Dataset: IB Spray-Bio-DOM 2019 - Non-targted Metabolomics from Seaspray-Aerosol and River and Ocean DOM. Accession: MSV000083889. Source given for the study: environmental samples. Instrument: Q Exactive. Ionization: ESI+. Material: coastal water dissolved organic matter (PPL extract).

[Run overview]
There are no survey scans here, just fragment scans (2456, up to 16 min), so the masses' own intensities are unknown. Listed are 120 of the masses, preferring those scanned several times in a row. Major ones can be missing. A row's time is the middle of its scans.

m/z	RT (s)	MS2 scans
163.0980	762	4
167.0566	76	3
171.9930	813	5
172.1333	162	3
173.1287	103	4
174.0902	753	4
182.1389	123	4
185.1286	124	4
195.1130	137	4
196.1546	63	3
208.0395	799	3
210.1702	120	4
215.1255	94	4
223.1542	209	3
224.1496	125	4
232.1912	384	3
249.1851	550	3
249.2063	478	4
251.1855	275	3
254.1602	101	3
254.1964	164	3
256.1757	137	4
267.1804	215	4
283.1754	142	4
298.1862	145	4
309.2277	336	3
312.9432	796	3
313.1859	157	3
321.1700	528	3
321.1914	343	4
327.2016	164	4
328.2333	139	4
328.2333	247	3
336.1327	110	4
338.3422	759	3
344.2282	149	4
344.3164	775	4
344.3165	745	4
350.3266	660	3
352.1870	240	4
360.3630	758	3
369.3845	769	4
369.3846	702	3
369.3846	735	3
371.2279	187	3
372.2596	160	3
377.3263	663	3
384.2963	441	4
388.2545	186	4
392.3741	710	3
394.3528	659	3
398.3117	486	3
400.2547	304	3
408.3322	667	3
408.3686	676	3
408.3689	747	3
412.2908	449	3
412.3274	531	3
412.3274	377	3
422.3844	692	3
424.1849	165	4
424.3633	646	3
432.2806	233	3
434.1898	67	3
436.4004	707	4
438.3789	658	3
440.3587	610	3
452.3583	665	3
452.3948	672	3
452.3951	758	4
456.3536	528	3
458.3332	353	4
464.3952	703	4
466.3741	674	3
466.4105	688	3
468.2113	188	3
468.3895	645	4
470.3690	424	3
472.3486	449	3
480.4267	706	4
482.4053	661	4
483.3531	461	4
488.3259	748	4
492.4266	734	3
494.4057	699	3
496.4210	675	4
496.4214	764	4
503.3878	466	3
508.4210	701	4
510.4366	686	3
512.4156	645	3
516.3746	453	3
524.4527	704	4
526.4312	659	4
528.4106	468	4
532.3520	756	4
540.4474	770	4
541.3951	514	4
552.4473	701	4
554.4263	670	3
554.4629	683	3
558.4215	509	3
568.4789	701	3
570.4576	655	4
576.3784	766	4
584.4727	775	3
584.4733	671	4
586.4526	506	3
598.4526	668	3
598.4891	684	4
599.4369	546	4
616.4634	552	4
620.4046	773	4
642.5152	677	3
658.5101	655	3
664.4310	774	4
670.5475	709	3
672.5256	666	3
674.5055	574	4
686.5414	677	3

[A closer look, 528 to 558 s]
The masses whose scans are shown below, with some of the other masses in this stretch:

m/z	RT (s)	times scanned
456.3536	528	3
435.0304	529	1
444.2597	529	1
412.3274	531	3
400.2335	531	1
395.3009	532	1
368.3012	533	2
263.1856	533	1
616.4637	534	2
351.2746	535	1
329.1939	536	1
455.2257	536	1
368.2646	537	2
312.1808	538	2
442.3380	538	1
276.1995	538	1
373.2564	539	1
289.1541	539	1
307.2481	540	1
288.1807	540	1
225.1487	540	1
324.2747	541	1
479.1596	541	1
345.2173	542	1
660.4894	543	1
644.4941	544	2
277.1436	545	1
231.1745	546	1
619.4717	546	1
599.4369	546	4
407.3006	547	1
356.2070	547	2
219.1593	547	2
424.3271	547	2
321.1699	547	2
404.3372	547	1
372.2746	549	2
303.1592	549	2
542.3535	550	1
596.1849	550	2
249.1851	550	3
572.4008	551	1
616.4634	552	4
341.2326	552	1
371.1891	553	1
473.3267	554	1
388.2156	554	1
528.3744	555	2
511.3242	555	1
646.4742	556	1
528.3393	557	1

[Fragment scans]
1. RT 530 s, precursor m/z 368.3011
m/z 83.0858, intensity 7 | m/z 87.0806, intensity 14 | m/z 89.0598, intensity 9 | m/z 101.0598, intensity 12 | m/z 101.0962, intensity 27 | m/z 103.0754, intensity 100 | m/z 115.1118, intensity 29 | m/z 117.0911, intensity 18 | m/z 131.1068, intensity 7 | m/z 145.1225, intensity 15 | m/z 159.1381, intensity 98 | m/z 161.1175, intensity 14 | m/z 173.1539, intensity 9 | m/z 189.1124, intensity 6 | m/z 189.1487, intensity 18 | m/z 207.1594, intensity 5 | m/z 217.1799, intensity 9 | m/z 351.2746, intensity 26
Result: Ion C18H42NO6+, likely [M+NH4]+ of C18H38O6; structure open. Estimated probability 0.91.
Peaks: 351.2746 C18H39O6+ loss of NH3 | 207.1594 C10H23O4+ loss of C8H19NO2 | 189.1487 C10H21O3+ | 189.1124 C9H17O4+ | 173.1539 C10H21O2+ | 161.1175 C8H17O3+ | 159.1381 C9H19O2+ | 145.1225 C8H17O2+ | 131.1068 C7H15O2+ | 117.0911 C6H13O2+ | 115.1118 C7H15O+ | 103.0754 C5H11O2+ | 101.0962 C6H13O+ | 101.0598 C5H9O2+ | 89.0598 C4H9O2+ | 87.0806 C5H11O+ | 83.0858 C6H11+

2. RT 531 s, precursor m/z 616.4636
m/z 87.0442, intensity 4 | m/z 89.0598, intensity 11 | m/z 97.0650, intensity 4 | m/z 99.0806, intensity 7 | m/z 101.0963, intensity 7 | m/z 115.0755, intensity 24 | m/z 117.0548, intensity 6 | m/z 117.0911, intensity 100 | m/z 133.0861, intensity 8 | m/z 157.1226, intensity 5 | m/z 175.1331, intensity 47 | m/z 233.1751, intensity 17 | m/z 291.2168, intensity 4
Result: [M+NH4]+ of C30H62O11: PPG (10), CC(O)COC(C)COC(C)COC(C)COC(C)COC(C)COC(C)COC(C)COC(C)COC(C)CO, or an isomer much like it. Estimated probability 0.94. Class: Organooxygen compounds.
Peaks: 291.2168 C15H31O5+ | 233.1751 C12H25O4+ | 175.1331 C9H19O3+ | 157.1226 C9H17O2+ | 117.0911 C6H13O2+ | 117.0548 C5H9O3+ | 115.0755 C6H11O2+ | 101.0963 C6H13O+ | 99.0806 C6H11O+ | 97.0650 C6H9O+ | 89.0598 C4H9O2+ | 87.0442 C4H7O2+
Ranked candidates for C30H62O11 [M+NH4]+: PPG (10), CC(O)COC(C)COC(C)COC(C)COC(C)COC(C)COC(C)COC(C)COC(C)COC(C)CO: 47% | CC(O)COC(C)COC(C)COC(C)COC(C)COCC(C)OCC(C)OCC(C)OCC(C)OCC(C)O: 10% | not listed: 43%

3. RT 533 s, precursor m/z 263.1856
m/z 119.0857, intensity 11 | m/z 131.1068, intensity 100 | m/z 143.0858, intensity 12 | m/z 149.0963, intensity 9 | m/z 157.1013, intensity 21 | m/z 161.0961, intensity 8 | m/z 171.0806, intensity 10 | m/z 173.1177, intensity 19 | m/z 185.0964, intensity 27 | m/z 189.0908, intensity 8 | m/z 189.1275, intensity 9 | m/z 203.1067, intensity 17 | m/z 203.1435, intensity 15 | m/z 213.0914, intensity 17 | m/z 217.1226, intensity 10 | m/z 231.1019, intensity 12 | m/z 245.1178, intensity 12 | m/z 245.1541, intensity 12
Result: Small ions: 173.1177 C9H17O3+, 131.1068 C7H15O2+. Formula candidates: C13H27O5+ 0.17.

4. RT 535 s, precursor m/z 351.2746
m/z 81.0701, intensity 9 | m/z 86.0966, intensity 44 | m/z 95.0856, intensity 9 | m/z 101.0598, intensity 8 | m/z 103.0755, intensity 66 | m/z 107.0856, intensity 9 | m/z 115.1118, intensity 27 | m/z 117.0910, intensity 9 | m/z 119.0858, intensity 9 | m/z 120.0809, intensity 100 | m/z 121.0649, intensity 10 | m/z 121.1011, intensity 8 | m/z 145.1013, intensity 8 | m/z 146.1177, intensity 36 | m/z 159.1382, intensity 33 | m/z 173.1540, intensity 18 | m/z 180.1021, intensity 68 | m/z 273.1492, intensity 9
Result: Elutes with scan 1, and the two masses fit one molecule, C18H38O6, as [M+NH4]+ there and [M+H]+ here. Without that clue: Small ions: 173.1540 C10H21O2+, 159.1382 C9H19O2+, 146.1177 C7H16NO2+, 145.1013 C11H13+, 121.1011 C9H13+, 121.0649 C8H9O+, 120.0809 C8H10N+, 119.0858 C9H11+, 117.0910 C6H13O2+, 115.1118 C7H15O+, 107.0856 C8H11+, 103.0755 C5H11O2+, 101.0598 C5H9O2+, 95.0856 C7H11+, 86.0966 C5H12N+, 81.0701 C6H9+.

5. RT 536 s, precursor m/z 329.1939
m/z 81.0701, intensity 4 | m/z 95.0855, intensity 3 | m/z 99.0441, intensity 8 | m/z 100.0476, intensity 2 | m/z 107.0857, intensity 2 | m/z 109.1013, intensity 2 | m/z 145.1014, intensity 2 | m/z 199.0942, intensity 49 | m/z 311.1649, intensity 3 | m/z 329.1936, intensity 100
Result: Small ions: 99.0441 C5H7O2+, 95.0855 C7H11+, 81.0701 C6H9+. Formula candidates: C15H30NaO6+ 0.10.

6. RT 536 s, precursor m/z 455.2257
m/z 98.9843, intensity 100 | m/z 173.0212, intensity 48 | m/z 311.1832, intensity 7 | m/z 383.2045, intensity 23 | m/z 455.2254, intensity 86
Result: [M+Na]+ of C21H36O9; a weak lead is C=CC(=O)OC(C)COCC(COCC(C)OCC(C)OC(=O)C=C)OCC(C)O or something close to it. Estimated probability 0.50.
Peaks: 455.2254 precursor | 383.2045 C18H32NaO7+ loss of C3H4O2 | 311.1832 C15H28NaO5+ loss of C6H8O4

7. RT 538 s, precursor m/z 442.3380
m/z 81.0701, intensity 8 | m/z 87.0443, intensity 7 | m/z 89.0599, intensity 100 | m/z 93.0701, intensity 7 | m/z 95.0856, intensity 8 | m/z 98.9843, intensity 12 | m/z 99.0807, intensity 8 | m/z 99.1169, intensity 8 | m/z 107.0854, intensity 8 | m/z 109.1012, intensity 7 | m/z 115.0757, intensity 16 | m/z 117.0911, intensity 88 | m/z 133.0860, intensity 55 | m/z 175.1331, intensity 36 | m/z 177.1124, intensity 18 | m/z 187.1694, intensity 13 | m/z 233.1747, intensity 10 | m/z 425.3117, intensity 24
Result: Ion formula probably C21H48NO8+. Estimated probability 0.65.
Peaks: 425.3117 C21H45O8+ loss of NH3 | 233.1747 C12H25O4+ | 187.1694 C11H23O2+ | 177.1124 C8H17O4+ | 175.1331 C9H19O3+ | 117.0911 C6H13O2+ | 115.0757 C6H11O2+ | 109.1012 C8H13+ | 107.0854 C8H11+ | 99.1169 C7H15+ | 99.0807 C6H11O+ | 95.0856 C7H11+ | 93.0701 C7H9+ | 89.0599 C4H9O2+ | 87.0443 C4H7O2+ | 81.0701 C6H9+

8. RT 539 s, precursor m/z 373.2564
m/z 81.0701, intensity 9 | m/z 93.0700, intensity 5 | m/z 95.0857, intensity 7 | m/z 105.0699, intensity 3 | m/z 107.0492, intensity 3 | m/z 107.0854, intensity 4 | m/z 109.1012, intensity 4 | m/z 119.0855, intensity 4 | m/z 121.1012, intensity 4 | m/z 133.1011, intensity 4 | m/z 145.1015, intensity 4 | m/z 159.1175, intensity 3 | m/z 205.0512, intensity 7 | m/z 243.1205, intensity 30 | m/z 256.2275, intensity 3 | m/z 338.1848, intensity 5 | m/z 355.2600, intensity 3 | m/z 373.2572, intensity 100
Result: Ion C18H38NaO6+, likely [M+Na]+ of C18H38O6; structure open. This ion alone may not settle the call. Estimated probability 0.74.
Peaks: 373.2572 precursor | 243.1205 C10H20NaO5+ loss of C8H18O | 159.1175 C12H15+ | 145.1015 C11H13+ | 121.1012 C9H13+ | 119.0855 C9H11+ | 109.1012 C8H13+ | 107.0854 C8H11+ | 107.0492 C7H7O+ | 105.0699 C8H9+ | 95.0857 C7H11+ | 93.0700 C7H9+ | 81.0701 C6H9+

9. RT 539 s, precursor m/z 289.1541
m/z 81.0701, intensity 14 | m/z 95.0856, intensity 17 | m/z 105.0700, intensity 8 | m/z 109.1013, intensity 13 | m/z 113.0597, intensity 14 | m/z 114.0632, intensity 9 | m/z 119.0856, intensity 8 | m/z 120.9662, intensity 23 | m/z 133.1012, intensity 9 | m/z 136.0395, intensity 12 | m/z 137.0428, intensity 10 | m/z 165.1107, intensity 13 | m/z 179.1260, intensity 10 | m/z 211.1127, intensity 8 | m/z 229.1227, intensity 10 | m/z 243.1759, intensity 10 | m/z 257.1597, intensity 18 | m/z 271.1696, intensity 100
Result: Ion formula probably C12H27NaO4P+. The call may need more than this one scan.

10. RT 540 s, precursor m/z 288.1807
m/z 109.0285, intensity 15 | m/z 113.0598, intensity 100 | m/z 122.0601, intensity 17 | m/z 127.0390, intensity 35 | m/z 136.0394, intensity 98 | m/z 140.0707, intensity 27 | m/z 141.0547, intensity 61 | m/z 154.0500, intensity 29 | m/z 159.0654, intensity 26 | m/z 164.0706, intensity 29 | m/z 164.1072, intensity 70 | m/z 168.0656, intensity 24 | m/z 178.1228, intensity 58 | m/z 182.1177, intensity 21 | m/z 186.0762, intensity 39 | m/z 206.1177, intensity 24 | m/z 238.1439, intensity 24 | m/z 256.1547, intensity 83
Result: Ion formula probably C14H26NO5+. Estimated probability 0.81.
Peaks: 256.1547 C13H22NO4+ loss of CH4O | 238.1439 C13H20NO3+ | 206.1177 C12H16NO2+ | 186.0762 C8H12NO4+ loss of C6H14O | 182.1177 C10H16NO2+ loss of C4H10O3 | 178.1228 C11H16NO+ | 159.0654 C7H11O4+ loss of C7H15NO | 154.0500 C7H8NO3+ | 141.0547 C7H9O3+ loss of C7H17NO2 | 140.0707 C7H10NO2+ loss of C7H16O3 | 136.0394 C7H6NO2+ | 127.0390 C6H7O3+ loss of C8H19NO2 | 122.0601 C7H8NO+ | 113.0598 C6H9O2+ loss of C8H17NO3 | 109.0285 C6H5O2+

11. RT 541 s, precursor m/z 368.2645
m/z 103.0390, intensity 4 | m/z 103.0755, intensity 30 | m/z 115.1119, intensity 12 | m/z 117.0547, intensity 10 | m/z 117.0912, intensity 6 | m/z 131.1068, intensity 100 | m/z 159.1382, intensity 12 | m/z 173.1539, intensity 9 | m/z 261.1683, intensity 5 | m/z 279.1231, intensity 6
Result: Ion C17H38NO7+, likely [M+NH4]+ of C17H34O7; structure open. Estimated probability 0.82.
Peaks: 173.1539 C10H21O2+ loss of C7H17NO5 | 159.1382 C9H19O2+ | 131.1068 C7H15O2+ | 117.0912 C6H13O2+ | 117.0547 C5H9O3+ | 115.1119 C7H15O+ | 103.0755 C5H11O2+ | 103.0390 C4H7O3+

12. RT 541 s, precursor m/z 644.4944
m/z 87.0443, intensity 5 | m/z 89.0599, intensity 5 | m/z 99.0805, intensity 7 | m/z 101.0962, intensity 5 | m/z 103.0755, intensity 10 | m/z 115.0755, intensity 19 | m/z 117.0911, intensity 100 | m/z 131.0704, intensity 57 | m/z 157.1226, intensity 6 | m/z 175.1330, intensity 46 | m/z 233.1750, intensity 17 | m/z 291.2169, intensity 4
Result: Ion C32H70NO11+, likely [M+NH4]+ of C32H66O11; structure open. Estimated probability 0.76. Class: Organooxygen compounds.
Peaks: 291.2169 C15H31O5+ | 233.1750 C12H25O4+ | 175.1330 C9H19O3+ | 157.1226 C9H17O2+ | 131.0704 C6H11O3+ | 117.0911 C6H13O2+ | 115.0755 C6H11O2+ | 103.0755 C5H11O2+ | 101.0962 C6H13O+ | 99.0805 C6H11O+ | 89.0599 C4H9O2+ | 87.0443 C4H7O2+
Ranked candidates for C32H66O11 [M+NH4]+: CCOC(C)COC(C)COC(C)COC(C)COC(C)COC(C)COC(C)COC(C)COC(C)COC(C)CO: 23% | CCOCC(C)OCC(C)OCC(C)OCC(C)OCC(C)OCC(C)OCC(C)OCC(C)OCC(C)OCC(C)O (in silico): 5% | not listed: 72%

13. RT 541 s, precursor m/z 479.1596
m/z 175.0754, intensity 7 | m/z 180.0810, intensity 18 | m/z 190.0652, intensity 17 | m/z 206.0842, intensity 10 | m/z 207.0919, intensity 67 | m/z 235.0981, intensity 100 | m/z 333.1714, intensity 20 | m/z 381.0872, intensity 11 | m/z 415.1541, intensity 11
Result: Ion C24H24ClN6O3+, likely [M+H]+ of C24H23ClN6O3; structure open. Estimated probability 0.87.
Peaks: 381.0872 C18H14ClN6O2+ loss of C6H10O | 333.1714 C20H21N4O+ loss of C4H3ClN2O2 | 235.0981 C14H11N4+ | 207.0919 C14H11N2+ | 206.0842 C14H10N2+• | 190.0652 C14H8N+ | 180.0810 C13H10N+
Ranked candidates for C24H23ClN6O3 [M+H]+: CCCC(O)c1nc(Cl)c(C2OC=CO2)n1Cc1ccc(-c2ccccc2-c2nn[nH]n2)cc1 (in silico): 11% | CCCC(OC(C)=O)c1nc(Cl)c(C=O)n1Cc1ccc(-c2ccccc2-c2nn[nH]n2)cc1 (in silico): 7% | not listed: 82%

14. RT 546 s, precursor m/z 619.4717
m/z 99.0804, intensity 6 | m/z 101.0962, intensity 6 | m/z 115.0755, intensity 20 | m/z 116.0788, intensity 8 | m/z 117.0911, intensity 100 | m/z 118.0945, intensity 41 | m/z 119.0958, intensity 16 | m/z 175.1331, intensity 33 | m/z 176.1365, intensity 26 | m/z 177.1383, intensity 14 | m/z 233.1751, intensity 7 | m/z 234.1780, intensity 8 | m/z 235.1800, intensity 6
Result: Small ions: 117.0911 C6H13O2+, 115.0755 C6H11O2+, 101.0962 C6H13O+, 99.0804 C6H11O+.

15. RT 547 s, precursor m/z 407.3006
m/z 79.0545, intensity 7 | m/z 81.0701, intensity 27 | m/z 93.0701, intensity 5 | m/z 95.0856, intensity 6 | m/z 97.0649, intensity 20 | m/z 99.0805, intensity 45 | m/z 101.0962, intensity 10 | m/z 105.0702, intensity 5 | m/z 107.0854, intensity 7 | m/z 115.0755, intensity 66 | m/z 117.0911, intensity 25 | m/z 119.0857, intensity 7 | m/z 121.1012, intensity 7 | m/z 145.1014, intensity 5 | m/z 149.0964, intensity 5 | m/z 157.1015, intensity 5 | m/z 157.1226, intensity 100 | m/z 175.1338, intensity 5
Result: Ion C21H43O7+, likely [M+H]+ of C21H42O7; structure open. Estimated probability 0.74.
Peaks: 175.1338 C9H19O3+ | 157.1226 C9H17O2+ | 157.1015 C12H13+ | 149.0964 C10H13O+ | 145.1014 C11H13+ | 121.1012 C9H13+ | 119.0857 C9H11+ | 117.0911 C6H13O2+ | 115.0755 C6H11O2+ | 107.0854 C8H11+ | 105.0702 C8H9+ | 101.0962 C6H13O+ | 99.0805 C6H11O+ | 97.0649 C6H9O+ | 95.0856 C7H11+ | 93.0701 C7H9+ | 81.0701 C6H9+ | 79.0545 C6H7+
Ranked candidates for C21H42O7 [M+H]+: C=CCOCC(C)OCC(C)OCC(C)OCC(C)OCC(C)OCC(C)O: 46% | not listed: 54%

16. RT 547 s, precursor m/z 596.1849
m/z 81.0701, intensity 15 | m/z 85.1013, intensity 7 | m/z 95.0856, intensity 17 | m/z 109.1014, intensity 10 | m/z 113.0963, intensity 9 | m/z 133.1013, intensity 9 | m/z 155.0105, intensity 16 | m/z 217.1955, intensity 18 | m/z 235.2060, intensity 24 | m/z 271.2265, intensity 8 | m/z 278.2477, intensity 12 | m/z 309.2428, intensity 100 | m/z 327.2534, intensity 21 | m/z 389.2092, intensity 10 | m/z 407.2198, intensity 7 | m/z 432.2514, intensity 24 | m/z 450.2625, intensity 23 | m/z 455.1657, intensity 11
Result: Precursor loses C2H8NO4P to 455.1657. Small ions: 113.0963 C7H13O+, 109.1014 C8H13+, 95.0856 C7H11+, 85.1013 C6H13+, 81.0701 C6H9+.

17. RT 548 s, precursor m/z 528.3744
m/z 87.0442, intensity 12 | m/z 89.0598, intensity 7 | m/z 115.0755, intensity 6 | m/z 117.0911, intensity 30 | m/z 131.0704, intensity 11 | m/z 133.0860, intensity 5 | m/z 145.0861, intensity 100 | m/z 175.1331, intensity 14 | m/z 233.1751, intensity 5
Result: Ion C25H54NO10+, likely [M+NH4]+ of C25H50O10; structure open. Estimated probability 0.83.
Peaks: 233.1751 C12H25O4+ | 175.1331 C9H19O3+ | 145.0861 C7H13O3+ | 131.0704 C6H11O3+ | 117.0911 C6H13O2+ | 115.0755 C6H11O2+ | 89.0598 C4H9O2+ | 87.0442 C4H7O2+

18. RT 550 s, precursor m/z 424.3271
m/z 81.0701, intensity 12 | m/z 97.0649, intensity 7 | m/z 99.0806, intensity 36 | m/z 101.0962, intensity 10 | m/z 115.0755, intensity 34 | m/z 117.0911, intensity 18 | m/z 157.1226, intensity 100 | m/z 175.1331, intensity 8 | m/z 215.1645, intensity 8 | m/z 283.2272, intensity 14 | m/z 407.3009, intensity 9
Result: Appears at about the same time as scan 15, and the two masses fit one molecule, C21H42O7, as [M+H]+ there and [M+NH4]+ here. Tentatively C=CCOCC(C)OCC(C)OCC(C)OCC(C)OCC(C)OCC(C)O (C21H42O7, [M+NH4]+). Estimated probability 0.62.
Peaks: 407.3009 C21H43O7+ loss of NH3 | 215.1645 C12H23O3+ | 175.1331 C9H19O3+ | 157.1226 C9H17O2+ | 117.0911 C6H13O2+ | 115.0755 C6H11O2+ | 101.0962 C6H13O+ | 99.0806 C6H11O+ | 97.0649 C6H9O+ | 81.0701 C6H9+
Ranked candidates for C21H42O7 [M+NH4]+: C=CCOCC(C)OCC(C)OCC(C)OCC(C)OCC(C)OCC(C)O: 62% | not listed: 38%

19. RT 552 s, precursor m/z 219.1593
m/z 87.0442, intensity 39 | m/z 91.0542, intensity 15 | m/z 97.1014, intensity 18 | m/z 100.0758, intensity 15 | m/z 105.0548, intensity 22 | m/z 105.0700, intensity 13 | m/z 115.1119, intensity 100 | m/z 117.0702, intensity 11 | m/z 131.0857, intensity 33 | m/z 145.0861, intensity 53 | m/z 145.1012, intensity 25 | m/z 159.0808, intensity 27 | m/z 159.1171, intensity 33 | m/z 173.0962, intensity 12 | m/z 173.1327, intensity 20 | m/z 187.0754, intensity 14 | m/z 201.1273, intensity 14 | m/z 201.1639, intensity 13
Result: Ion C11H23O4+, likely [M+H]+ of C11H22O4; structure open. Estimated probability 0.79.
Peaks: 145.0861 C7H13O3+ loss of C4H10O | 131.0857 C10H11+ | 117.0702 C9H9+ | 115.1119 C7H15O+ loss of C4H8O3 | 105.0700 C8H9+ | 105.0548 C4H9O3+ loss of C7H14O | 97.1014 C7H13+ loss of C4H10O4 | 91.0542 C7H7+ | 87.0442 C4H7O2+ loss of C7H16O2

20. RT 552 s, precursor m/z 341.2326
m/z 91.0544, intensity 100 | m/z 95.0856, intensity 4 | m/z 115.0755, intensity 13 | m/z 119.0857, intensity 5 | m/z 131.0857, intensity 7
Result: Ion C19H33O5+, likely [M+H]+ of C19H32O5; structure open. Estimated probability 0.71.
Peaks: 131.0857 C10H11+ | 119.0857 C9H11+ | 115.0755 C6H11O2+ | 95.0856 C7H11+ | 91.0544 C7H7+

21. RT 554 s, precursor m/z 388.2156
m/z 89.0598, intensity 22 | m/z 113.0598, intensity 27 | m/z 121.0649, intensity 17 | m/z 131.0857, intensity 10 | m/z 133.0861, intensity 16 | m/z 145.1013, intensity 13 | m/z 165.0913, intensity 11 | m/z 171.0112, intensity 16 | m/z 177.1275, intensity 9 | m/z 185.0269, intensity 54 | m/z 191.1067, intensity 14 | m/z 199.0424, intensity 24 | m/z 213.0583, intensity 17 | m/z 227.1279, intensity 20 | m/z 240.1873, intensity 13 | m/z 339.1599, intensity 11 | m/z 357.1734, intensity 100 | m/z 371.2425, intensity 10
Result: Ion formula probably C19H34NO5S+. Estimated probability 0.57.
Peaks: 357.1734 C18H29O5S+ loss of CH5N | 240.1873 C18H24+• | 227.1279 C12H19O4+ loss of C7H15NOS | 213.0583 C10H13O3S+ loss of C9H21NO2 | 199.0424 C9H11O3S+ loss of C10H23NO2 | 191.1067 C12H15O2+ | 185.0269 C8H9O3S+ | 177.1275 C12H17O+ | 171.0112 C7H7O3S+ | 165.0913 C10H13O2+ | 145.1013 C11H13+ | 131.0857 C10H11+ | 121.0649 C8H9O+ | 113.0598 C6H9O2+

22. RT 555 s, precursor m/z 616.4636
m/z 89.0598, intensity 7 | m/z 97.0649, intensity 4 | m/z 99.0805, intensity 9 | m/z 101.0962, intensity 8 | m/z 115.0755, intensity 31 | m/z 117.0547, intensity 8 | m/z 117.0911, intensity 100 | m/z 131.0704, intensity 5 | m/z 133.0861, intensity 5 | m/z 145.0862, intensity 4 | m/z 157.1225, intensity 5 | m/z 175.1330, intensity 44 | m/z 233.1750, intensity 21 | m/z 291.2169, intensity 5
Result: [M+NH4]+ of C30H62O11: PPG (10), CC(O)COC(C)COC(C)COC(C)COC(C)COC(C)COC(C)COC(C)COC(C)COC(C)CO, or an isomer much like it. Estimated probability 0.94.
Peaks: 291.2169 C15H31O5+ | 233.1750 C12H25O4+ | 175.1330 C9H19O3+ | 157.1225 C9H17O2+ | 145.0862 C7H13O3+ | 131.0704 C6H11O3+ | 117.0911 C6H13O2+ | 117.0547 C5H9O3+ | 115.0755 C6H11O2+ | 101.0962 C6H13O+ | 99.0805 C6H11O+ | 97.0649 C6H9O+ | 89.0598 C4H9O2+
Ranked candidates for C30H62O11 [M+NH4]+: PPG (10), CC(O)COC(C)COC(C)COC(C)COC(C)COC(C)COC(C)COC(C)COC(C)COC(C)CO: 48% | CC(O)COC(C)COC(C)COC(C)COC(C)COCC(C)OCC(C)OCC(C)OCC(C)OCC(C)O: 10% | not listed: 42%

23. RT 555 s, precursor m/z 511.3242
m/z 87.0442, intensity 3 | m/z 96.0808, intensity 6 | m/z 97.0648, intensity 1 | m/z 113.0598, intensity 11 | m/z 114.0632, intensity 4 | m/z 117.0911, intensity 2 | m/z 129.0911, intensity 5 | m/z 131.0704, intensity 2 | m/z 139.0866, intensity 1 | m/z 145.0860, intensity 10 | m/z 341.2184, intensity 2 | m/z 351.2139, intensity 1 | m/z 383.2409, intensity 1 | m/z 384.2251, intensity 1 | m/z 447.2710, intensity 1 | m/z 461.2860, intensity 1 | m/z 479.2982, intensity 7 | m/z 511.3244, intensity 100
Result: Precursor loses CH4O to 479.2982. Small ions: 145.0860 C7H13O3+, 139.0866 C7H11N2O+, 131.0704 C6H11O3+, 129.0911 C7H13O2+, 117.0911 C6H13O2+, 113.0598 C6H9O2+, 97.0648 C6H9O+, 96.0808 C6H10N+, 87.0442 C4H7O2+. Formula candidates: C24H43N6O6+ 0.27.

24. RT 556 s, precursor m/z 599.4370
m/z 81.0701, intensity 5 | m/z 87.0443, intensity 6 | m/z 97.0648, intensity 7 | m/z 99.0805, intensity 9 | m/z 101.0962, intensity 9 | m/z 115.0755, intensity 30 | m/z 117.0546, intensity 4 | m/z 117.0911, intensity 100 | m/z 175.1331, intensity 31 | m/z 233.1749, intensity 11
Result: Tentatively PPG (10), CC(O)COC(C)COC(C)COC(C)COC(C)COC(C)COC(C)COC(C)COC(C)COC(C)CO (C30H62O11, [M+H]+). Estimated probability 0.50.
Peaks: 233.1749 C12H25O4+ | 175.1331 C9H19O3+ | 117.0911 C6H13O2+ | 117.0546 C5H9O3+ | 115.0755 C6H11O2+ | 101.0962 C6H13O+ | 99.0805 C6H11O+ | 97.0648 C6H9O+ | 87.0443 C4H7O2+ | 81.0701 C6H9+
Ranked candidates for C30H62O11 [M+H]+: PPG (10), CC(O)COC(C)COC(C)COC(C)COC(C)COC(C)COC(C)COC(C)COC(C)COC(C)CO: 50% | CC(O)COC(C)COC(C)COC(C)COC(C)COCC(C)OCC(C)OCC(C)OCC(C)OCC(C)O: 9% | not listed: 41%

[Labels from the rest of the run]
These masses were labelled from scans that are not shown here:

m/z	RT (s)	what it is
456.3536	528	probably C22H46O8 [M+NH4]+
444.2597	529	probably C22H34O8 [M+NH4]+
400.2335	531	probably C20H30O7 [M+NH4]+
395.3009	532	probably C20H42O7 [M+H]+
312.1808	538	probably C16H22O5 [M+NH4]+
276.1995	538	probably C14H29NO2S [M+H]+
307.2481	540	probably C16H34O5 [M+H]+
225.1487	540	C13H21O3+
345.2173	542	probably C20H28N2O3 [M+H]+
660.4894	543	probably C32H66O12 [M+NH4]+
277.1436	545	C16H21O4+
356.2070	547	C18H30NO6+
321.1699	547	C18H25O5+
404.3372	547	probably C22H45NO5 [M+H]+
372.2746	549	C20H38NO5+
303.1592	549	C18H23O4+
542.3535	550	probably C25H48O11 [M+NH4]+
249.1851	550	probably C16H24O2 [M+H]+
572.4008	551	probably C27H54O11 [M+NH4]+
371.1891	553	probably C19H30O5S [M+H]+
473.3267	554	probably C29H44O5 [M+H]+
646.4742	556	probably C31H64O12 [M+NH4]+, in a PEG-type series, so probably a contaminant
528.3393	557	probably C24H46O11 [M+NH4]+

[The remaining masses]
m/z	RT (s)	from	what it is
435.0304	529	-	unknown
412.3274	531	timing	probably [M+NH4]+ of the molecule that gives 395.3009 (C20H42O7)
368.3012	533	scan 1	probably C18H38O6 [M+NH4]+
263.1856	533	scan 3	unknown
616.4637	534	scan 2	PPG (10) or an isomer, C30H62O11 [M+NH4]+, usually a lab contaminant
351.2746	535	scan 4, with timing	probably [M+H]+ of the molecule that gives 368.3012 (C18H38O6)
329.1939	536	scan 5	unknown
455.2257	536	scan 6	tentatively C=CC(=O)OC(C)COCC(COCC(C)OCC(C)OC(=O)C=C)OCC(C)O or an isomer, C21H36O9 [M+Na]+
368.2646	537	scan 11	probably C17H34O7 [M+NH4]+, in a PEG-type series, so probably a contaminant
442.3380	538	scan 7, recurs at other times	tentatively C21H48NO8+ (perhaps background, or a peak's tail)
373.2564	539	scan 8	probably C18H38O6 [M+Na]+
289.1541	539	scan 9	tentatively C12H27NaO4P+
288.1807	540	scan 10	tentatively C14H26NO5+
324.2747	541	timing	probably [M+NH4]+ of the molecule that gives 307.2481 (C16H34O5)
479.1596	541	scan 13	probably C24H23ClN6O3 [M+H]+
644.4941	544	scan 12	probably C32H66O11 [M+NH4]+
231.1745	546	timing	probably [M+H-H2O]+ of the molecule that gives 249.1851 (C16H24O2)
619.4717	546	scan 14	unknown
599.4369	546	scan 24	tentatively PPG (10), C30H62O11 [M+H]+, usually a lab contaminant
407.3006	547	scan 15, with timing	probably [M+H]+ of the molecule that gives 424.3271 (tentatively C=CCOCC(C)OCC(C)OCC(C)OCC(C)OCC(C)OCC(C)O), usually a lab contaminant
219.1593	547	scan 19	probably C11H22O4 [M+H]+
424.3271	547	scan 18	tentatively C=CCOCC(C)OCC(C)OCC(C)OCC(C)OCC(C)OCC(C)O, C21H42O7 [M+NH4]+, usually a lab contaminant
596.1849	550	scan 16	unknown
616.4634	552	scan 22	PPG (10) or an isomer, C30H62O11 [M+NH4]+, usually a lab contaminant
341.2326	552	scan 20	probably C19H32O5 [M+H]+
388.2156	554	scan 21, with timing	probably [M+NH4]+ of the molecule that gives 371.1891 (C19H30O5S)
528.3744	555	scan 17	probably C25H50O10 [M+NH4]+
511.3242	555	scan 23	unknown

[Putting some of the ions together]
- At 532 s, 2 masses probably come from one molecule, C20H42O7: 395.3009 [M+H]+ and 412.3274 [M+NH4]+.
- At 533 s, 2 masses probably come from one molecule, C18H38O6: 368.3012 [M+NH4]+ and 351.2746 [M+H]+.
- At 540 s, 2 masses probably come from one molecule, C16H34O5: 307.2481 [M+H]+ and 324.2747 [M+NH4]+.
- At 547 s, 2 masses probably come from one molecule, tentatively C=CCOCC(C)OCC(C)OCC(C)OCC(C)OCC(C)OCC(C)O (C21H42O7), usually a lab contaminant: 424.3271 [M+NH4]+ and 407.3006 [M+H]+.
- At 550 s, 2 masses probably come from one molecule, C16H24O2: 249.1851 [M+H]+ and 231.1745 [M+H-H2O]+.
- At 553 s, 2 masses probably come from one molecule, C19H30O5S: 371.1891 [M+H]+ and 388.2156 [M+NH4]+.